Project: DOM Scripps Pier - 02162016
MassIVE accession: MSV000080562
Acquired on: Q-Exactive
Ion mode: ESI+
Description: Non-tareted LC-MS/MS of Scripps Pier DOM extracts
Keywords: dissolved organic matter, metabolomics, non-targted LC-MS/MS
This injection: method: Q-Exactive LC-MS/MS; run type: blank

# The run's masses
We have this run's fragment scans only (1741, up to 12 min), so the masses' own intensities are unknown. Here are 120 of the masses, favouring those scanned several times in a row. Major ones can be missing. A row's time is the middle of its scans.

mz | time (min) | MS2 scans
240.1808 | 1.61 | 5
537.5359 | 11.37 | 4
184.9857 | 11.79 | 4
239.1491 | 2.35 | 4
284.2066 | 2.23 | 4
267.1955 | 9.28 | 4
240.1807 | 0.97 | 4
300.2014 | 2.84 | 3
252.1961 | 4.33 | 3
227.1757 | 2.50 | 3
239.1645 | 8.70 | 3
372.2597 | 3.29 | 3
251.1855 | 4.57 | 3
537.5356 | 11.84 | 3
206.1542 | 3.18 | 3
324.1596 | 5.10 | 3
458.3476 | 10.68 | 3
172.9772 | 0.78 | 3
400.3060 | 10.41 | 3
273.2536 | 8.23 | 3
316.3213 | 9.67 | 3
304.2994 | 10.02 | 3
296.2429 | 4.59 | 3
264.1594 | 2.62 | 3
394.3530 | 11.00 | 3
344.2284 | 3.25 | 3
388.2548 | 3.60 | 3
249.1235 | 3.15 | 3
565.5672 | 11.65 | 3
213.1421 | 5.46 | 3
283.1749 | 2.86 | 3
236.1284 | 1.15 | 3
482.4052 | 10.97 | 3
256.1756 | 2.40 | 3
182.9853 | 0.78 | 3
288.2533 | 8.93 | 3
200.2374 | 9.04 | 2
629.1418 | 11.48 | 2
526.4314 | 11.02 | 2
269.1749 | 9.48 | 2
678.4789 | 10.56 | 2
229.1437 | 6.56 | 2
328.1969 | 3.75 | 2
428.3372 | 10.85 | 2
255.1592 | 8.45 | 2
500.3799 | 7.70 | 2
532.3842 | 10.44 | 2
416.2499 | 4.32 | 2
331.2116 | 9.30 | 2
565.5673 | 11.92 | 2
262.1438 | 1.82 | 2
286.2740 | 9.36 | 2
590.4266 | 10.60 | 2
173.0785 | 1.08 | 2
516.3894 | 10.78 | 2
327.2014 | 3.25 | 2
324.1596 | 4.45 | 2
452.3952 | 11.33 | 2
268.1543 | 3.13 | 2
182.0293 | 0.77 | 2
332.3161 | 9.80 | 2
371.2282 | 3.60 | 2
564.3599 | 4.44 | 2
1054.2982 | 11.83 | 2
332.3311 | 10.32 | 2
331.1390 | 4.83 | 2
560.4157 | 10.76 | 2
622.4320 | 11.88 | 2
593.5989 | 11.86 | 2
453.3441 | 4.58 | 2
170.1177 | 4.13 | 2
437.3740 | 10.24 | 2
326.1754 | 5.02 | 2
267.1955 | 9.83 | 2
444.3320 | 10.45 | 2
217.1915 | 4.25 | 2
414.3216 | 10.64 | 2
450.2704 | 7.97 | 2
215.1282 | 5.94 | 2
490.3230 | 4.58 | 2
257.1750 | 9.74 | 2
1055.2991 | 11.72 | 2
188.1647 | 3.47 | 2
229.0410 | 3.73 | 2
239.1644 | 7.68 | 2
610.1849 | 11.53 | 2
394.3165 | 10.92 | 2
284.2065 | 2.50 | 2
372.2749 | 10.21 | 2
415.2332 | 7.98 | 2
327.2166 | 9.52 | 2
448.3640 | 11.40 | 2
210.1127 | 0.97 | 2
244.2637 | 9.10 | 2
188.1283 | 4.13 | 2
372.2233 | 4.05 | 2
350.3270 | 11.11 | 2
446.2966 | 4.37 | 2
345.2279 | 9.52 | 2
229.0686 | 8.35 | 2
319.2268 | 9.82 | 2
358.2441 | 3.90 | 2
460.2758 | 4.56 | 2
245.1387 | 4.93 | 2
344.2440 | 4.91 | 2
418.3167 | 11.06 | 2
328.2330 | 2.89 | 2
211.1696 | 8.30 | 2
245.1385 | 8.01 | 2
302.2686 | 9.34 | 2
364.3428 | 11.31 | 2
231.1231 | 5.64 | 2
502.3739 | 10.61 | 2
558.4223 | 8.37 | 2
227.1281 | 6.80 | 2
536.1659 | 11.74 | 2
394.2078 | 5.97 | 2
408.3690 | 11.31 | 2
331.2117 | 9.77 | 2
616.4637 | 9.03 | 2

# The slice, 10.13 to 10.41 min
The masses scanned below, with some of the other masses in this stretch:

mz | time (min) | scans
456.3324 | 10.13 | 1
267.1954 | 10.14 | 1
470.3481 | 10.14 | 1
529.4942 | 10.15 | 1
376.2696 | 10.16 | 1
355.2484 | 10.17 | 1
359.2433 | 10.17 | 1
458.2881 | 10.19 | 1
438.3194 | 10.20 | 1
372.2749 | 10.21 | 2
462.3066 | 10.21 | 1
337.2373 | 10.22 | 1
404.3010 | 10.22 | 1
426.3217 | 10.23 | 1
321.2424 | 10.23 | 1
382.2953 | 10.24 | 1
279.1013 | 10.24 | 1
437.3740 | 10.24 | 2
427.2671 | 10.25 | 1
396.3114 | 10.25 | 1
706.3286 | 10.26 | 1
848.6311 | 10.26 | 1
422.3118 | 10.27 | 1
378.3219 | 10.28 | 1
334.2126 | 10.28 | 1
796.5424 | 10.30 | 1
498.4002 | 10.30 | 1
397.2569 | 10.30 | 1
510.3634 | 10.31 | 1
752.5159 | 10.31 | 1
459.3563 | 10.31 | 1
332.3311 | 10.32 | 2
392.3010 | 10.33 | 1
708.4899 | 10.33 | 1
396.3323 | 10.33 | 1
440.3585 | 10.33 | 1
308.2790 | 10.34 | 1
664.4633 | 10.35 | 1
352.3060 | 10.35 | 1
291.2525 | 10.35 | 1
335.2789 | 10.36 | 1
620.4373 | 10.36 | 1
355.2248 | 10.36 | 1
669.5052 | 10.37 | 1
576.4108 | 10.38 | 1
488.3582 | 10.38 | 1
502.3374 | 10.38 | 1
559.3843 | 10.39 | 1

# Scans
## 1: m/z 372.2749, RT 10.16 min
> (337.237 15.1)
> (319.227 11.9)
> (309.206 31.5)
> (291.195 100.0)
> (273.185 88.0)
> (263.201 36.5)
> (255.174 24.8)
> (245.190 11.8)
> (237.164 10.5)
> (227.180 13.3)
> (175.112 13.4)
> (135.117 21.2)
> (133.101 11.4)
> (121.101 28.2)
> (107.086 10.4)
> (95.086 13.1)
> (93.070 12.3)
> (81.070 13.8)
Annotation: Ion formula C20H38NO5+; adduct and structure open. (p = 1.00).
Peaks: 337.237 C20H33O4+ loss of H2O + NH3; 319.227 C20H31O3+ loss of 2 H2O + NH3; 309.206 C18H29O4+; 291.195 C18H27O3+; 273.185 C18H25O2+; 263.201 C17H27O2+; 255.174 C18H23O+; 245.190 C17H25O+; 227.180 C17H23+; 175.112 C12H15O+; 135.117 C10H15+; 133.101 C10H13+; 121.101 C9H13+; 107.086 C8H11+; 95.086 C7H11+; 93.070 C7H9+; 81.070 C6H9+

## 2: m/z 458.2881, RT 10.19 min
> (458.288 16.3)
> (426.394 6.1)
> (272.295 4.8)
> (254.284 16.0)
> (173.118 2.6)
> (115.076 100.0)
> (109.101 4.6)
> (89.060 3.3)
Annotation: Low-mass fragments fit 115.076 C6H11O2+. Tentative formulas, best first: C20H45NO8P+ 0.39. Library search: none.

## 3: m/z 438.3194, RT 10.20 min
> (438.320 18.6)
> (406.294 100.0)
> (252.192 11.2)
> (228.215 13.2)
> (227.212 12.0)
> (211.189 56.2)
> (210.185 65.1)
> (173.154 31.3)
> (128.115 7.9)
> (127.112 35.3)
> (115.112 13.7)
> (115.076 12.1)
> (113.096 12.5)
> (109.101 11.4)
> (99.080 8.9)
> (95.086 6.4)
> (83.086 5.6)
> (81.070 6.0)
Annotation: Neutral losses: CH4O to 406.294. Low-mass fragments fit 173.154 C10H21O2+, 127.112 C8H15O+, 115.112 C7H15O+, 115.076 C6H11O2+, 113.096 C7H13O+, 109.101 C8H13+, 99.080 C6H11O+, 95.086 C7H11+, 83.086 C6H11+, 81.070 C6H9+. Formula: undetermined. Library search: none.

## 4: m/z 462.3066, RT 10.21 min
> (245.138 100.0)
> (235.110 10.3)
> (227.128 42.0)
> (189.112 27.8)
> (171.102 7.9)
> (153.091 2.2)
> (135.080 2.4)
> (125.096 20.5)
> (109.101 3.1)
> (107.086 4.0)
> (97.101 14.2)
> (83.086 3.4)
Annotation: Ion formula probably C23H44NO8+. (p = 0.61).
Peaks: 245.138 C12H21O5+; 227.128 C12H19O4+; 189.112 C9H17O4+; 171.102 C9H15O3+; 125.096 C8H13O+; 107.086 C8H11+; 97.101 C7H13+

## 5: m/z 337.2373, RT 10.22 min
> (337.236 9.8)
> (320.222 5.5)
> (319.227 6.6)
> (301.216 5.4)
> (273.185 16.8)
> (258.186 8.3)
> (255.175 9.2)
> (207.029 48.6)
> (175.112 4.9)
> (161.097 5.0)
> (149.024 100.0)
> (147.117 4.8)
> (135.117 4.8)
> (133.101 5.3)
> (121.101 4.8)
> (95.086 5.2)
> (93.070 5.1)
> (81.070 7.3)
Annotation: Ion C20H33O4+, likely [M+H]+ of C20H32O4; structure open. (p = 0.88).
Peaks: 337.236 C20H33O4+ precursor; 319.227 C20H31O3+ loss of H2O; 301.216 C20H29O2+ loss of 2 H2O; 273.185 C18H25O2+; 255.175 C18H23O+; 175.112 C12H15O+ loss of C8H18O3; 161.097 C11H13O+ loss of C9H20O3; 149.024 C8H5O3+; 147.117 C11H15+ loss of C9H18O4; 135.117 C10H15+; 133.101 C10H13+; 121.101 C9H13+; 95.086 C7H11+; 93.070 C7H9+; 81.070 C6H9+

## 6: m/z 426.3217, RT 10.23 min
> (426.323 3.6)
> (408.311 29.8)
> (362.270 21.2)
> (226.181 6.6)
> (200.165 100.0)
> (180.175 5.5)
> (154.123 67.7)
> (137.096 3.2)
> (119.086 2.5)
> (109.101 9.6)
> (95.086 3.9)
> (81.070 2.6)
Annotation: Ion C24H44NO5+, likely [M+H]+ of C24H43NO5; structure open. (p = 0.90).
Peaks: 426.323 C24H44NO5+ precursor; 408.311 C24H42NO4+ loss of H2O; 362.270 C22H36NO3+; 226.181 C13H24NO2+; 200.165 C11H22NO2+; 180.175 C12H22N+; 154.123 C9H16NO+; 109.101 C8H13+

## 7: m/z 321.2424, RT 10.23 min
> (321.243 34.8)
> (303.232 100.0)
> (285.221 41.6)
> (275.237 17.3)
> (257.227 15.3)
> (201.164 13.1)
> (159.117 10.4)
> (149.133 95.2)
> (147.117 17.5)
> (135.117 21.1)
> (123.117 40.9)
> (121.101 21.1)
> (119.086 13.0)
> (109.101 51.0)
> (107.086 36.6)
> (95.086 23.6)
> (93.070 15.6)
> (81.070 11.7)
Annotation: Ion formula C20H33O3+; adduct and structure open. (p = 1.00). Likely class: Prenol lipids.
Peaks: 321.243 C20H33O3+ precursor; 303.232 C20H31O2+ loss of H2O; 285.221 C20H29O+ loss of 2 H2O; 275.237 C19H31O+ loss of CH2O2; 257.227 C19H29+ loss of CH2O2 + H2O; 201.164 C15H21+ loss of C5H12O3; 159.117 C12H15+ loss of C8H18O3; 149.133 C11H17+ loss of C9H16O3; 147.117 C11H15+ loss of C9H18O3; 135.117 C10H15+ loss of C10H18O3; 123.117 C9H15+ loss of C11H18O3; 121.101 C9H13+; 119.086 C9H11+; 109.101 C8H13+; 107.086 C8H11+; 95.086 C7H11+; 93.070 C7H9+; 81.070 C6H9+

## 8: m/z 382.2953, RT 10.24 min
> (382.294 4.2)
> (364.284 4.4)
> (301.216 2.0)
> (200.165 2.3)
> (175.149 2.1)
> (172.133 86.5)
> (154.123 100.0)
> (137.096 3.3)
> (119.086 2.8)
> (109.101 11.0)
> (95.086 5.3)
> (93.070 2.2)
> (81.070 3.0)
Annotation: Ion formula C22H40NO4+; adduct and structure open. (p = 0.99).
Peaks: 382.294 C22H40NO4+ precursor; 172.133 C9H18NO2+; 154.123 C9H16NO+; 109.101 C8H13+; 95.086 C7H11+

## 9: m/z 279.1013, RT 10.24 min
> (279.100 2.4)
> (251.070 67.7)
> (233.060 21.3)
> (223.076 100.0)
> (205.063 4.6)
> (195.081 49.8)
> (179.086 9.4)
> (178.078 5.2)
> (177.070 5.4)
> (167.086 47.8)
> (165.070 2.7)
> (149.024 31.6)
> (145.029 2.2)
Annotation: Ion C18H15O3+, likely [M+H]+ of C18H14O3; structure open. (p = 0.95).
Ranked candidates for C18H14O3 [M+H]+: 2-ethoxy-3-phenylnaphthalene-1,4-dione, CCOC1=C(c2ccccc2)C(=O)c2ccccc2C1=O, p=0.34; 2-ethoxy-6-phenylnaphthalene-1,4-dione, CCOC1=CC(=O)c2cc(-c3ccccc3)ccc2C1=O, p=0.12; 2-(4-ethoxyphenyl)naphthalene-1,4-dione, CCOc1ccc(C2=CC(=O)c3ccccc3C2=O)cc1, p=0.05; 2-ethoxy-5-phenylnaphthalene-1,4-dione, CCOC1=CC(=O)c2c(cccc2-c2ccccc2)C1=O, p=0.03; something else, p=0.46
Peaks: 279.100 C18H15O3+ precursor; 251.070 C16H11O3+ loss of C2H4; 233.060 C16H9O2+ loss of C2H6O; 223.076 C15H11O2+ loss of C3H4O; 195.081 C14H11O+ loss of C4H4O2; 179.086 C14H11+ loss of C4H4O3; 177.070 C14H9+ loss of C4H6O3; 167.086 C13H11+ loss of C5H4O3; 149.024 C8H5O3+ loss of C10H10

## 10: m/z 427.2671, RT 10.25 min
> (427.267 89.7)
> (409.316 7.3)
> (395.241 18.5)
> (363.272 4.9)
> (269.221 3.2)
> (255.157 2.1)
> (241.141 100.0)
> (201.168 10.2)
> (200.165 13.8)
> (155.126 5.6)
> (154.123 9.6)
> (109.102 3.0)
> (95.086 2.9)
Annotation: Neutral losses: CH4O to 395.241. Low-mass fragments fit 154.123 C9H16NO+. Formula: undetermined. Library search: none.

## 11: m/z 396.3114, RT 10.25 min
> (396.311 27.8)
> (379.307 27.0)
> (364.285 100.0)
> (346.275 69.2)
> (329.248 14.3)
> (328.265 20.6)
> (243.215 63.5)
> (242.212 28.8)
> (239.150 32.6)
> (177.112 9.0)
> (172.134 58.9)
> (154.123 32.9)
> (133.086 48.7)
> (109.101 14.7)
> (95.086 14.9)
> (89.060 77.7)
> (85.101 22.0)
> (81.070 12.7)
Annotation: Ion formula C23H42NO4+; adduct and structure open. (p = 0.99).
Peaks: 396.311 C23H42NO4+ precursor; 364.285 C22H38NO3+ loss of CH4O; 346.275 C22H36NO2+; 329.248 C22H33O2+; 328.265 C22H34NO+; 242.212 C14H28NO2+ loss of C9H14O2; 172.134 C9H18NO2+; 154.123 C9H16NO+; 109.101 C8H13+; 95.086 C7H11+; 85.101 C6H13+; 81.070 C6H9+

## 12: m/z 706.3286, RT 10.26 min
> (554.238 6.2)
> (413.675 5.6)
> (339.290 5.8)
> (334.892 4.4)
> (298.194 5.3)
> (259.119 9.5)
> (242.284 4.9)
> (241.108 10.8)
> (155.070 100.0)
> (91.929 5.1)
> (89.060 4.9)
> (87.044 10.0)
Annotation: Tentative formulas, best first: C32H52NO16+ 0.63. The first would be C32H48O16 as [M+NH4]+. If C32H52NO16+: fragment formulas: 339.290 C21H39O3+, 259.119 C12H19O6+, 242.284 C16H36N+, 241.108 C12H17O5+, 155.070 C8H11O3+, 89.060 C4H9O2+, 87.044 C4H7O2+. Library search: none.

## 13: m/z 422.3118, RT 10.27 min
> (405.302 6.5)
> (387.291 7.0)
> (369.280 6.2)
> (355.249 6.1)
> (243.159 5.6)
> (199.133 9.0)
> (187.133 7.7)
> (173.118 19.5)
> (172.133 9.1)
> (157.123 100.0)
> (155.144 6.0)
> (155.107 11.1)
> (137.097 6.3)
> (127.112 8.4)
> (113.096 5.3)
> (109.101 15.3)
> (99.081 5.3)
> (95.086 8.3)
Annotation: Ion formula probably C21H44NO7+. (p = 0.54).
Peaks: 355.249 C20H35O5+; 199.133 C11H19O3+; 187.133 C10H19O3+; 173.118 C9H17O3+; 172.133 C9H18NO2+; 157.123 C9H17O2+; 155.144 C10H19O+; 155.107 C9H15O2+; 137.097 C9H13O+; 127.112 C8H15O+; 113.096 C7H13O+; 109.101 C8H13+; 99.081 C6H11O+; 95.086 C7H11+

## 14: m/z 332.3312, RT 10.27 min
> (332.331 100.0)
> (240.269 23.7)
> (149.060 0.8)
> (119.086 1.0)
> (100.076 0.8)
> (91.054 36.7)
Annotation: [M]+ of C23H42N: Benzyl-dimethyl-tetradecylammonium, CCCCCCCCCCCCCC[N+](C)(C)Cc1ccccc1, or an isomer much like it. (p = 0.99). Likely class: Benzene and substituted derivatives.
Peaks: 332.331 C23H42N+ precursor; 240.269 C16H34N+ loss of C7H8; 91.054 C7H7+

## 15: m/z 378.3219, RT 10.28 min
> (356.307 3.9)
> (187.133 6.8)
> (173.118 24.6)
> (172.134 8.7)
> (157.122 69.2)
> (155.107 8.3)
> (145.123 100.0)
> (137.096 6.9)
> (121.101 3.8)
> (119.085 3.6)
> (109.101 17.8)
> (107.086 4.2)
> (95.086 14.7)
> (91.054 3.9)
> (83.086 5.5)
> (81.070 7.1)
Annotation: Ion formula C20H44NO5+; adduct and structure open. This ion alone may not settle the call. (p = 0.95).
Peaks: 187.133 C10H19O3+; 173.118 C9H17O3+; 172.134 C9H18NO2+; 157.122 C9H17O2+; 155.107 C9H15O2+; 145.123 C8H17O2+; 137.096 C9H13O+; 109.101 C8H13+; 107.086 C8H11+; 95.086 C7H11+; 83.086 C6H11+; 81.070 C6H9+

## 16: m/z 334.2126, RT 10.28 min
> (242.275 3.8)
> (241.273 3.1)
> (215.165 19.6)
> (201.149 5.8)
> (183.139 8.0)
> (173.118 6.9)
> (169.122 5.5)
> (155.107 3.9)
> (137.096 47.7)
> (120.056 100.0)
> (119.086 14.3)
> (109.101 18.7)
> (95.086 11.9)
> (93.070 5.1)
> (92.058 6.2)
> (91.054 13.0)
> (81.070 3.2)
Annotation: Tentative formulas, best first: C18H28N3O3+ 0.73. The first would be C18H27N3O3 as [M+H]+. If C18H28N3O3+: peaks explained: 215.165 C12H23O3+, 201.149 C11H21O3+, 183.139 C11H19O2+, 173.118 C9H17O3+, 169.122 C10H17O2+, 137.096 C9H13O+, 120.056 C6H6N3+, 119.086 C9H11+, 109.101 C8H13+, 95.086 C7H11+, 93.070 C7H9+, 91.054 C7H7+. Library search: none.

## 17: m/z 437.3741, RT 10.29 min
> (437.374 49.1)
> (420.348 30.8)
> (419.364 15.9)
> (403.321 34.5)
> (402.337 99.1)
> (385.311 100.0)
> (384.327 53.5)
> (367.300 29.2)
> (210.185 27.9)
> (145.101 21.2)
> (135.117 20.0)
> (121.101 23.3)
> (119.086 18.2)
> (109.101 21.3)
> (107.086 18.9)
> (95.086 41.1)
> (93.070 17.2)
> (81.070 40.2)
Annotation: Ion formula C26H49N2O3+; adduct and structure open. This scan alone may not settle the call. (p = 0.93).
Peaks: 437.374 C26H49N2O3+ precursor; 420.348 C26H46NO3+ loss of NH3; 419.364 C26H47N2O2+ loss of H2O; 402.337 C26H44NO2+ loss of H2O + NH3; 384.327 C26H42NO+ loss of 2 H2O + NH3; 210.185 C13H24NO+; 145.101 C11H13+; 135.117 C10H15+; 121.101 C9H13+; 119.086 C9H11+; 109.101 C8H13+; 107.086 C8H11+; 95.086 C7H11+; 93.070 C7H9+; 81.070 C6H9+

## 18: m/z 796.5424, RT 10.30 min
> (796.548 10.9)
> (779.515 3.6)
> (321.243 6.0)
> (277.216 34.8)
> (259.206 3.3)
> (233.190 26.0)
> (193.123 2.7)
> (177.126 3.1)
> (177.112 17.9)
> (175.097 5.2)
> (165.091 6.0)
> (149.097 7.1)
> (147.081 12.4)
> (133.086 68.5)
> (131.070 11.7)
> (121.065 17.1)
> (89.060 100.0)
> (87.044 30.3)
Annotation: Ion C40H78NO14+, likely [M+NH4]+ of C40H74O14; structure open. (p = 0.96). Likely class: Benzene and substituted derivatives.
Ranked candidates for C40H74O14 [M+NH4]+: Triton X-100.13, CC(C)(C)CC(C)(C)c1ccc(OCCOCCOCCOCCOCCOCCOCCOCCOCCOCCOCCOCCOCCO)cc1, p=0.48; CCCCCCCCc1ccc(OCCOCCOCCOCCOCCOCCOCCOCCOCCOCCOCCOCCOCCO)cc1, p=0.15; something else, p=0.37
Peaks: 796.548 C40H78NO14+ precursor; 321.243 C20H33O3+; 277.216 C18H29O2+; 233.190 C16H25O+; 177.112 C8H17O4+; 175.097 C8H15O4+; 165.091 C10H13O2+; 149.097 C10H13O+; 147.081 C10H11O+; 133.086 C6H13O3+; 131.070 C6H11O3+; 121.065 C8H9O+; 89.060 C4H9O2+; 87.044 C4H7O2+

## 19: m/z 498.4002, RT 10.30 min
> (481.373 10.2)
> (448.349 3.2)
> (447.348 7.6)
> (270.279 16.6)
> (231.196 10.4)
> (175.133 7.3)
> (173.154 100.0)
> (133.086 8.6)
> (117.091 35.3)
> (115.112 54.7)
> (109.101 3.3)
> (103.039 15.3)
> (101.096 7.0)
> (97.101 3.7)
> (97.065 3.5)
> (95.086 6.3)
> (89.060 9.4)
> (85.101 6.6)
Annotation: Ion C25H56NO8+, likely [M+NH4]+ of C25H52O8; structure open. (p = 0.94). Likely class: Organooxygen compounds.
Ranked candidates for C25H52O8 [M+NH4]+: CCCCOCC(C)OCC(C)OCC(C)OCC(C)OCC(C)OCC(C)OCC(C)O, p=0.30; CC(C)COC(C)COC(C)COC(C)COC(C)COC(C)COC(C)COC(C)CO, p=0.05; CCCCOC(C)COC(C)COC(C)COC(C)COC(C)COC(C)COC(C)CO, p=0.04; something else, p=0.61
Peaks: 481.373 C25H53O8+ loss of NH3; 270.279 C17H36NO+; 231.196 C13H27O3+; 175.133 C9H19O3+; 173.154 C10H21O2+; 133.086 C6H13O3+; 117.091 C6H13O2+; 115.112 C7H15O+; 103.039 C4H7O3+; 101.096 C6H13O+; 95.086 C7H11+; 89.060 C4H9O2+; 85.101 C6H13+

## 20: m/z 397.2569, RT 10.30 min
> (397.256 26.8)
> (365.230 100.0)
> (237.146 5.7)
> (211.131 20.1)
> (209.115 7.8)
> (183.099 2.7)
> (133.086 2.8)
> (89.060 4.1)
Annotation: Ion C20H38NaO6+, likely [M+Na]+ of C20H38O6; structure open. (p = 0.92).
Peaks: 397.256 C20H38NaO6+ precursor; 365.230 C19H34NaO5+ loss of CH4O; 237.146 C12H22NaO3+ loss of C8H16O3; 211.131 C10H20NaO3+ loss of C10H18O3; 209.115 C10H18NaO3+ loss of C10H20O3; 89.060 C4H9O2+

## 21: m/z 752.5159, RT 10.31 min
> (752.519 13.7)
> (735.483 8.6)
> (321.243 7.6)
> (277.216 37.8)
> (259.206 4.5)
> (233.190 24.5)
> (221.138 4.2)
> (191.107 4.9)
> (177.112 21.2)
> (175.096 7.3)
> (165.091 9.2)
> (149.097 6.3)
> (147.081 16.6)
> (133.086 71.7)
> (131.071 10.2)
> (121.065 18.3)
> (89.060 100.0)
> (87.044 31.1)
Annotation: Tentatively CC(C)(C)CC(C)(C)c1ccc(OCCOCCOCCOCCOCCOCCOCCOCCOCCOCCOCCOCCO)cc1 (C38H70O13, [M+NH4]+). (p = 0.59). Likely class: Benzene and substituted derivatives.
Ranked candidates for C38H70O13 [M+NH4]+: CC(C)(C)CC(C)(C)c1ccc(OCCOCCOCCOCCOCCOCCOCCOCCOCCOCCOCCOCCO)cc1, p=0.59; CCCCCCCCc1ccc(OCCOCCOCCOCCOCCOCCOCCOCCOCCOCCOCCOCCO)cc1, p=0.08; something else, p=0.33
Peaks: 752.519 C38H74NO13+ precursor; 321.243 C20H33O3+; 277.216 C18H29O2+; 259.206 C18H27O+; 233.190 C16H25O+; 221.138 C10H21O5+; 191.107 C12H15O2+; 177.112 C8H17O4+; 175.096 C8H15O4+; 165.091 C10H13O2+; 149.097 C10H13O+; 147.081 C10H11O+; 133.086 C6H13O3+; 131.071 C6H11O3+; 121.065 C8H9O+; 89.060 C4H9O2+; 87.044 C4H7O2+

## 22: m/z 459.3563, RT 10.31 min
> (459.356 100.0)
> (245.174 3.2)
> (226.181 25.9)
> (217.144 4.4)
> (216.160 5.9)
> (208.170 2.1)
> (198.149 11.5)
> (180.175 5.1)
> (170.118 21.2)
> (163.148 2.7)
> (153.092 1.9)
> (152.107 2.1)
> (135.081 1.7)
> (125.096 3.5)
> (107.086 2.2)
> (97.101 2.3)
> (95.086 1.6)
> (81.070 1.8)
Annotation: Ion formula probably C26H48N2NaO3+. This ion alone may not settle the call. (p = 0.86).
Peaks: 459.356 C26H48N2NaO3+ precursor; 226.181 C13H24NO2+; 216.160 C11H22NO3+; 208.170 C13H22NO+; 198.149 C11H20NO2+; 180.175 C12H22N+; 170.118 C9H16NO2+; 163.148 C12H19+; 153.092 C9H13O2+; 152.107 C9H14NO+; 135.081 C9H11O+; 125.096 C8H13O+; 107.086 C8H11+; 97.101 C7H13+; 95.086 C7H11+; 81.070 C6H9+

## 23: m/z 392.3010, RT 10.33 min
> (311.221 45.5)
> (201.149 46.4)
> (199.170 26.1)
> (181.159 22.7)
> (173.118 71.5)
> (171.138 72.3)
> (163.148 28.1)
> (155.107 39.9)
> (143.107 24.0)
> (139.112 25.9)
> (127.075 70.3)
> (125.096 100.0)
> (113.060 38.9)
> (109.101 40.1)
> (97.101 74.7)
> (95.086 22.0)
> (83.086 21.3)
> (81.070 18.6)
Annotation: Elutes with scan 20, and together they fit one molecule, C20H38O6, as [M+Na]+ there and [M+NH4]+ here. That would make the ion C20H42NO6+.
Peaks: 311.221 C18H31O4+; 201.149 C11H21O3+ loss of C9H21NO3; 199.170 C12H23O2+ loss of C8H19NO4; 181.159 C12H21O+; 173.118 C9H17O3+; 171.138 C10H19O2+; 163.148 C12H19+; 155.107 C9H15O2+; 143.107 C8H15O2+; 139.112 C9H15O+; 127.075 C7H11O2+; 125.096 C8H13O+; 113.060 C6H9O2+; 109.101 C8H13+; 97.101 C7H13+; 95.086 C7H11+; 83.086 C6H11+; 81.070 C6H9+

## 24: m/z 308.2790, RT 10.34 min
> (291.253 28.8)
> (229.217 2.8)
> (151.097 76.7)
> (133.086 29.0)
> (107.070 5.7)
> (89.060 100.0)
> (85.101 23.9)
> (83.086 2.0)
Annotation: Tentatively 2-[2-(2-decoxyethoxy)ethoxy]ethanol, CCCCCCCCCCOCCOCCOCCO or a related isomer (C16H34O4, [M+NH4]+). (p = 0.56). Likely class: Organooxygen compounds.
Peaks: 291.253 C16H35O4+ loss of NH3; 151.097 C6H15O4+ loss of C10H23N; 107.070 C4H11O3+; 85.101 C6H13+

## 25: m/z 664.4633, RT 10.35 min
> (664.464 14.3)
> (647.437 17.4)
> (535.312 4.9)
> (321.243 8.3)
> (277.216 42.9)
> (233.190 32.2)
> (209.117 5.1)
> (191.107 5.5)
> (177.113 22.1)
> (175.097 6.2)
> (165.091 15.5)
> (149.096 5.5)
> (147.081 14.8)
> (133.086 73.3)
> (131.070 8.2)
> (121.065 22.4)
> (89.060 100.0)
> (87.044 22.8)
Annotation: Level 3: related to the [M+NH4]+ ion of Nonoxynol-9, CCCCCCCCCc1ccc(OCCOCCOCCOCCOCCOCCOCCOCCOCCO)cc1, with +CH2O (+30.0106 Da). Ion C34H66NO11+, neutral C34H62O11. The formula is firmer than the structure.
Peaks: 664.464 C34H66NO11+ precursor; 647.437 C34H63O11+ loss of NH3; 321.243 C20H33O3+; 277.216 C18H29O2+; 209.117 C12H17O3+; 191.107 C12H15O2+; 177.113 C8H17O4+; 175.097 C8H15O4+; 165.091 C10H13O2+; 149.096 C10H13O+; 147.081 C10H11O+; 133.086 C6H13O3+; 131.070 C6H11O3+; 121.065 C8H9O+; 89.060 C4H9O2+; 87.044 C4H7O2+

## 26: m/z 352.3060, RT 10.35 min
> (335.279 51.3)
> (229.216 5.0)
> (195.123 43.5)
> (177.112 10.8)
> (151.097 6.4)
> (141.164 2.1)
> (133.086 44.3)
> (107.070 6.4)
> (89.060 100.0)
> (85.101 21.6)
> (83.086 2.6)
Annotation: Ion C18H42NO5+, likely [M+NH4]+ of C18H38O5; structure open. (p = 0.99). Likely class: Organooxygen compounds.
Ranked candidates for C18H38O5 [M+NH4]+: 2-[2-[2-(2-decoxyethoxy)ethoxy]ethoxy]ethanol, CCCCCCCCCCOCCOCCOCCOCCO, p=0.37; 2-[2-[2-[2-(8-methylnonoxy)ethoxy]ethoxy]ethoxy]ethanol, CC(C)CCCCCCCOCCOCCOCCOCCO, p=0.05; something else, p=0.58
Peaks: 335.279 C18H39O5+ loss of NH3; 195.123 C8H19O5+ loss of C10H23N; 151.097 C6H15O4+; 107.070 C4H11O3+; 85.101 C6H13+

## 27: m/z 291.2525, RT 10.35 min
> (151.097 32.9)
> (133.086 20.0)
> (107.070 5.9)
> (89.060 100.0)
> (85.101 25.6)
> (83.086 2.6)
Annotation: Elutes with scan 24, and the two masses fit one molecule, C16H34O4, as [M+NH4]+ there and [M+H]+ here. So this ion is probably C16H35O4+.
Peaks: 151.097 C6H15O4+ loss of C10H20; 107.070 C4H11O3+ loss of C12H24O; 85.101 C6H13+

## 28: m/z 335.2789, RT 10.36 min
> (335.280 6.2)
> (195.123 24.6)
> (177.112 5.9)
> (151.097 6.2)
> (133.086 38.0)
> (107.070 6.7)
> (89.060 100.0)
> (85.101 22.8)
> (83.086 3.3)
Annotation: Elutes with scan 26, and the two masses fit one molecule, C18H38O5, as [M+NH4]+ there and [M+H]+ here. The ion is then C18H39O5+.
Peaks: 335.280 C18H39O5+ precursor; 195.123 C8H19O5+ loss of C10H20; 151.097 C6H15O4+ loss of C12H24O; 107.070 C4H11O3+; 83.086 C6H11+

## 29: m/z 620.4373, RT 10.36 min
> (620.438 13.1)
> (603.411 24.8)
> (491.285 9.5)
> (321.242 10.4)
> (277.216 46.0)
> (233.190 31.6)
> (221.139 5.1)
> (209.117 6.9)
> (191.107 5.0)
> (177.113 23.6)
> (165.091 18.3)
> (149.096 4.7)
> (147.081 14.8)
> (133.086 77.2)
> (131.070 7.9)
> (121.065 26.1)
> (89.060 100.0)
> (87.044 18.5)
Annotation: Level 3: related to the [M+NH4]+ ion of Nonoxynol-9, CCCCCCCCCc1ccc(OCCOCCOCCOCCOCCOCCOCCOCCOCCO)cc1, with -CH2 (-14.0157 Da). Ion C32H62NO10+, neutral C32H58O10. Reads as one CH2 fewer (demethylated form or lower homolog). The link is tentative.
Peaks: 620.438 C32H62NO10+ precursor; 603.411 C32H59O10+ loss of NH3; 491.285 C24H43O10+ loss of C8H19N; 321.242 C20H33O3+; 277.216 C18H29O2+; 233.190 C16H25O+; 221.139 C10H21O5+; 209.117 C12H17O3+; 191.107 C12H15O2+; 177.113 C8H17O4+; 165.091 C10H13O2+; 149.096 C10H13O+; 147.081 C10H11O+; 133.086 C6H13O3+; 131.070 C6H11O3+; 121.065 C8H9O+; 89.060 C4H9O2+; 87.044 C4H7O2+

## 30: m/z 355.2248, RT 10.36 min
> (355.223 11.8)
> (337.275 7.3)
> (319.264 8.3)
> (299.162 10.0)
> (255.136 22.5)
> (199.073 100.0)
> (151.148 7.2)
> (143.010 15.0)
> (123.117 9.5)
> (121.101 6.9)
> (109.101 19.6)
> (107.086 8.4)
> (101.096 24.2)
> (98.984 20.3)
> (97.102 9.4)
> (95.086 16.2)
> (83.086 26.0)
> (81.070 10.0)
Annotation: Ion C16H36O6P+, likely [M+H]+ of C16H35O6P; structure open. (p = 0.96). Likely class: Organic phosphoric acids and derivatives.
Ranked candidates for C16H35O6P [M+H]+: CCCCOCCOP(=O)(OCCCC)OCCOCCCC (in silico), p=0.22; something else, p=0.78
Peaks: 355.223 C16H36O6P+ precursor; 299.162 C12H28O6P+ loss of C4H8; 255.136 C10H24O5P+ loss of C6H12O; 199.073 C6H16O5P+ loss of C10H20O; 151.148 C11H19+; 143.010 C2H8O5P+; 123.117 C9H15+; 121.101 C9H13+; 109.101 C8H13+; 107.086 C8H11+; 101.096 C6H13O+; 98.984 H4O4P+; 97.102 C7H13+; 95.086 C7H11+; 83.086 C6H11+; 81.070 C6H9+

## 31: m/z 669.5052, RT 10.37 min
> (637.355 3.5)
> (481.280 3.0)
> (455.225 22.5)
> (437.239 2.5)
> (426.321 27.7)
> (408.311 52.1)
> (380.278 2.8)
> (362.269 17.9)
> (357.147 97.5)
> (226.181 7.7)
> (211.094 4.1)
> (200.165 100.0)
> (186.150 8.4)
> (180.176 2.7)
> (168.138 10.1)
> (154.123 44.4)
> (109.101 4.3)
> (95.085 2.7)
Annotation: Low-mass fragments fit 168.138 C10H18NO+, 154.123 C9H16NO+. Formula: undetermined. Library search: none.

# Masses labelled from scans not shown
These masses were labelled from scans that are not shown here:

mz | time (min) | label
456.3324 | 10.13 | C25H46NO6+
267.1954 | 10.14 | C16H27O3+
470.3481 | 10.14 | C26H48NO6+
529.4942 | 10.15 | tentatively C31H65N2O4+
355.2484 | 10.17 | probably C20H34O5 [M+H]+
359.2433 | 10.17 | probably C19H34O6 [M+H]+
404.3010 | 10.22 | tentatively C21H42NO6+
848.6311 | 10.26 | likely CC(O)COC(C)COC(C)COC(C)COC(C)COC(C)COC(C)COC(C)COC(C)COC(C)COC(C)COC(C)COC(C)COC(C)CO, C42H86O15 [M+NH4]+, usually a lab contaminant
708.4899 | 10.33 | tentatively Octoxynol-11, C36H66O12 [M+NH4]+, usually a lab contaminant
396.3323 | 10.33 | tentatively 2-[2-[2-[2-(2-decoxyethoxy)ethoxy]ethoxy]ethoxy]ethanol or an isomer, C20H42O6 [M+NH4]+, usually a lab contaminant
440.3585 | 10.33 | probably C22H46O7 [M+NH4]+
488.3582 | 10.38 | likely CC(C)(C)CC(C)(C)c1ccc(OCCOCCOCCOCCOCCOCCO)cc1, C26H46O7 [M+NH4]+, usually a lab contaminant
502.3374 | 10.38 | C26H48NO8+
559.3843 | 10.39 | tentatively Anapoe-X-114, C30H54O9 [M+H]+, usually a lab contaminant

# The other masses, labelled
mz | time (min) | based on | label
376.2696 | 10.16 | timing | probably [M+NH4]+ of the molecule that gives 359.2433 (C19H34O6)
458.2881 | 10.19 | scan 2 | not assigned
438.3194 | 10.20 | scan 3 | not assigned
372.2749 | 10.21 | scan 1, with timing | probably [M+NH4]+ of the molecule that gives 355.2484 (C20H34O5)
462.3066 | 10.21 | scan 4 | tentatively C23H44NO8+
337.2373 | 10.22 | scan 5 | probably C20H32O4 [M+H]+
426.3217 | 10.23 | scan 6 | probably C24H43NO5 [M+H]+
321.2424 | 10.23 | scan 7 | C20H33O3+
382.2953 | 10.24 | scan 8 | C22H40NO4+
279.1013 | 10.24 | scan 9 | probably C18H14O3 [M+H]+
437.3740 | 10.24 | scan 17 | probably C26H49N2O3+
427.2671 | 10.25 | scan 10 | not assigned
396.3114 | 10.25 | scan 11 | C23H42NO4+
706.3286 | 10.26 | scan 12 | not assigned
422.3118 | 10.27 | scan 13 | tentatively C21H44NO7+
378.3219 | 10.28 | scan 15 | probably C20H44NO5+
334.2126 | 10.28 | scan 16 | not assigned
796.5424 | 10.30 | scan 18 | probably C40H74O14 [M+NH4]+, in a PEG-type series, so probably a contaminant
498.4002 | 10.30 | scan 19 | probably C25H52O8 [M+NH4]+, in a PEG-type series, so probably a contaminant
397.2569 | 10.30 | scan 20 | probably C20H38O6 [M+Na]+
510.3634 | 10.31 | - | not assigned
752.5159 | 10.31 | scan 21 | tentatively CC(C)(C)CC(C)(C)c1ccc(OCCOCCOCCOCCOCCOCCOCCOCCOCCOCCOCCOCCO)cc1, C38H70O13 [M+NH4]+, usually a lab contaminant
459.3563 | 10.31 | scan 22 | tentatively C26H48N2NaO3+
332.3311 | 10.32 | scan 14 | Benzyl-dimethyl-tetradecylammonium or an isomer, C23H42N [M]+, usually a lab contaminant
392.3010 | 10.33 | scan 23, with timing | probably [M+NH4]+ of the molecule that gives 397.2569 (C20H38O6)
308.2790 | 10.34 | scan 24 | tentatively 2-[2-(2-decoxyethoxy)ethoxy]ethanol or an isomer, C16H34O4 [M+NH4]+, usually a lab contaminant
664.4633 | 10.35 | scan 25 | probably C34H62O11 [M+NH4]+, in a PEG-type series, so probably a contaminant
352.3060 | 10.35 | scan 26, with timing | probably [M+NH4]+ of the molecule that gives 335.2789 (C18H38O5)
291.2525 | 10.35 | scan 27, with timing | probably [M+H]+ of the molecule that gives 308.2790 (tentatively 2-[2-(2-decoxyethoxy)ethoxy]ethanol or an isomer), usually a lab contaminant
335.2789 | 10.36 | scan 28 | probably C18H38O5 [M+H]+
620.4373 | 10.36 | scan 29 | probably C32H58O10 [M+NH4]+, in a PEG-type series, so probably a contaminant
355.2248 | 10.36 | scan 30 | probably C16H35O6P [M+H]+
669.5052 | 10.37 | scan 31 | not assigned
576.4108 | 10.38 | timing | probably [M+NH4]+ of the molecule that gives 559.3843 (tentatively Anapoe-X-114), usually a lab contaminant

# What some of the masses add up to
- At 10.17 min, 2 masses probably come from one molecule, C20H34O5: 355.2484 [M+H]+ and 372.2749 [M+NH4]+.
- At 10.17 min, 2 masses probably come from one molecule, C19H34O6: 359.2433 [M+H]+ and 376.2696 [M+NH4]+.
- At 10.30 min, 2 masses probably come from one molecule, C20H38O6: 397.2569 [M+Na]+ and 392.3010 [M+NH4]+.
- At 10.34 min, 2 masses probably come from one molecule, tentatively 2-[2-(2-decoxyethoxy)ethoxy]ethanol or an isomer (C16H34O4), usually a lab contaminant: 308.2790 [M+NH4]+ and 291.2525 [M+H]+.
- At 10.36 min, 2 masses probably come from one molecule, C18H38O5: 335.2789 [M+H]+ and 352.3060 [M+NH4]+.
- At 10.39 min, 2 masses probably come from one molecule, tentatively Anapoe-X-114 (C30H54O9), usually a lab contaminant: 559.3843 [M+H]+ and 576.4108 [M+NH4]+.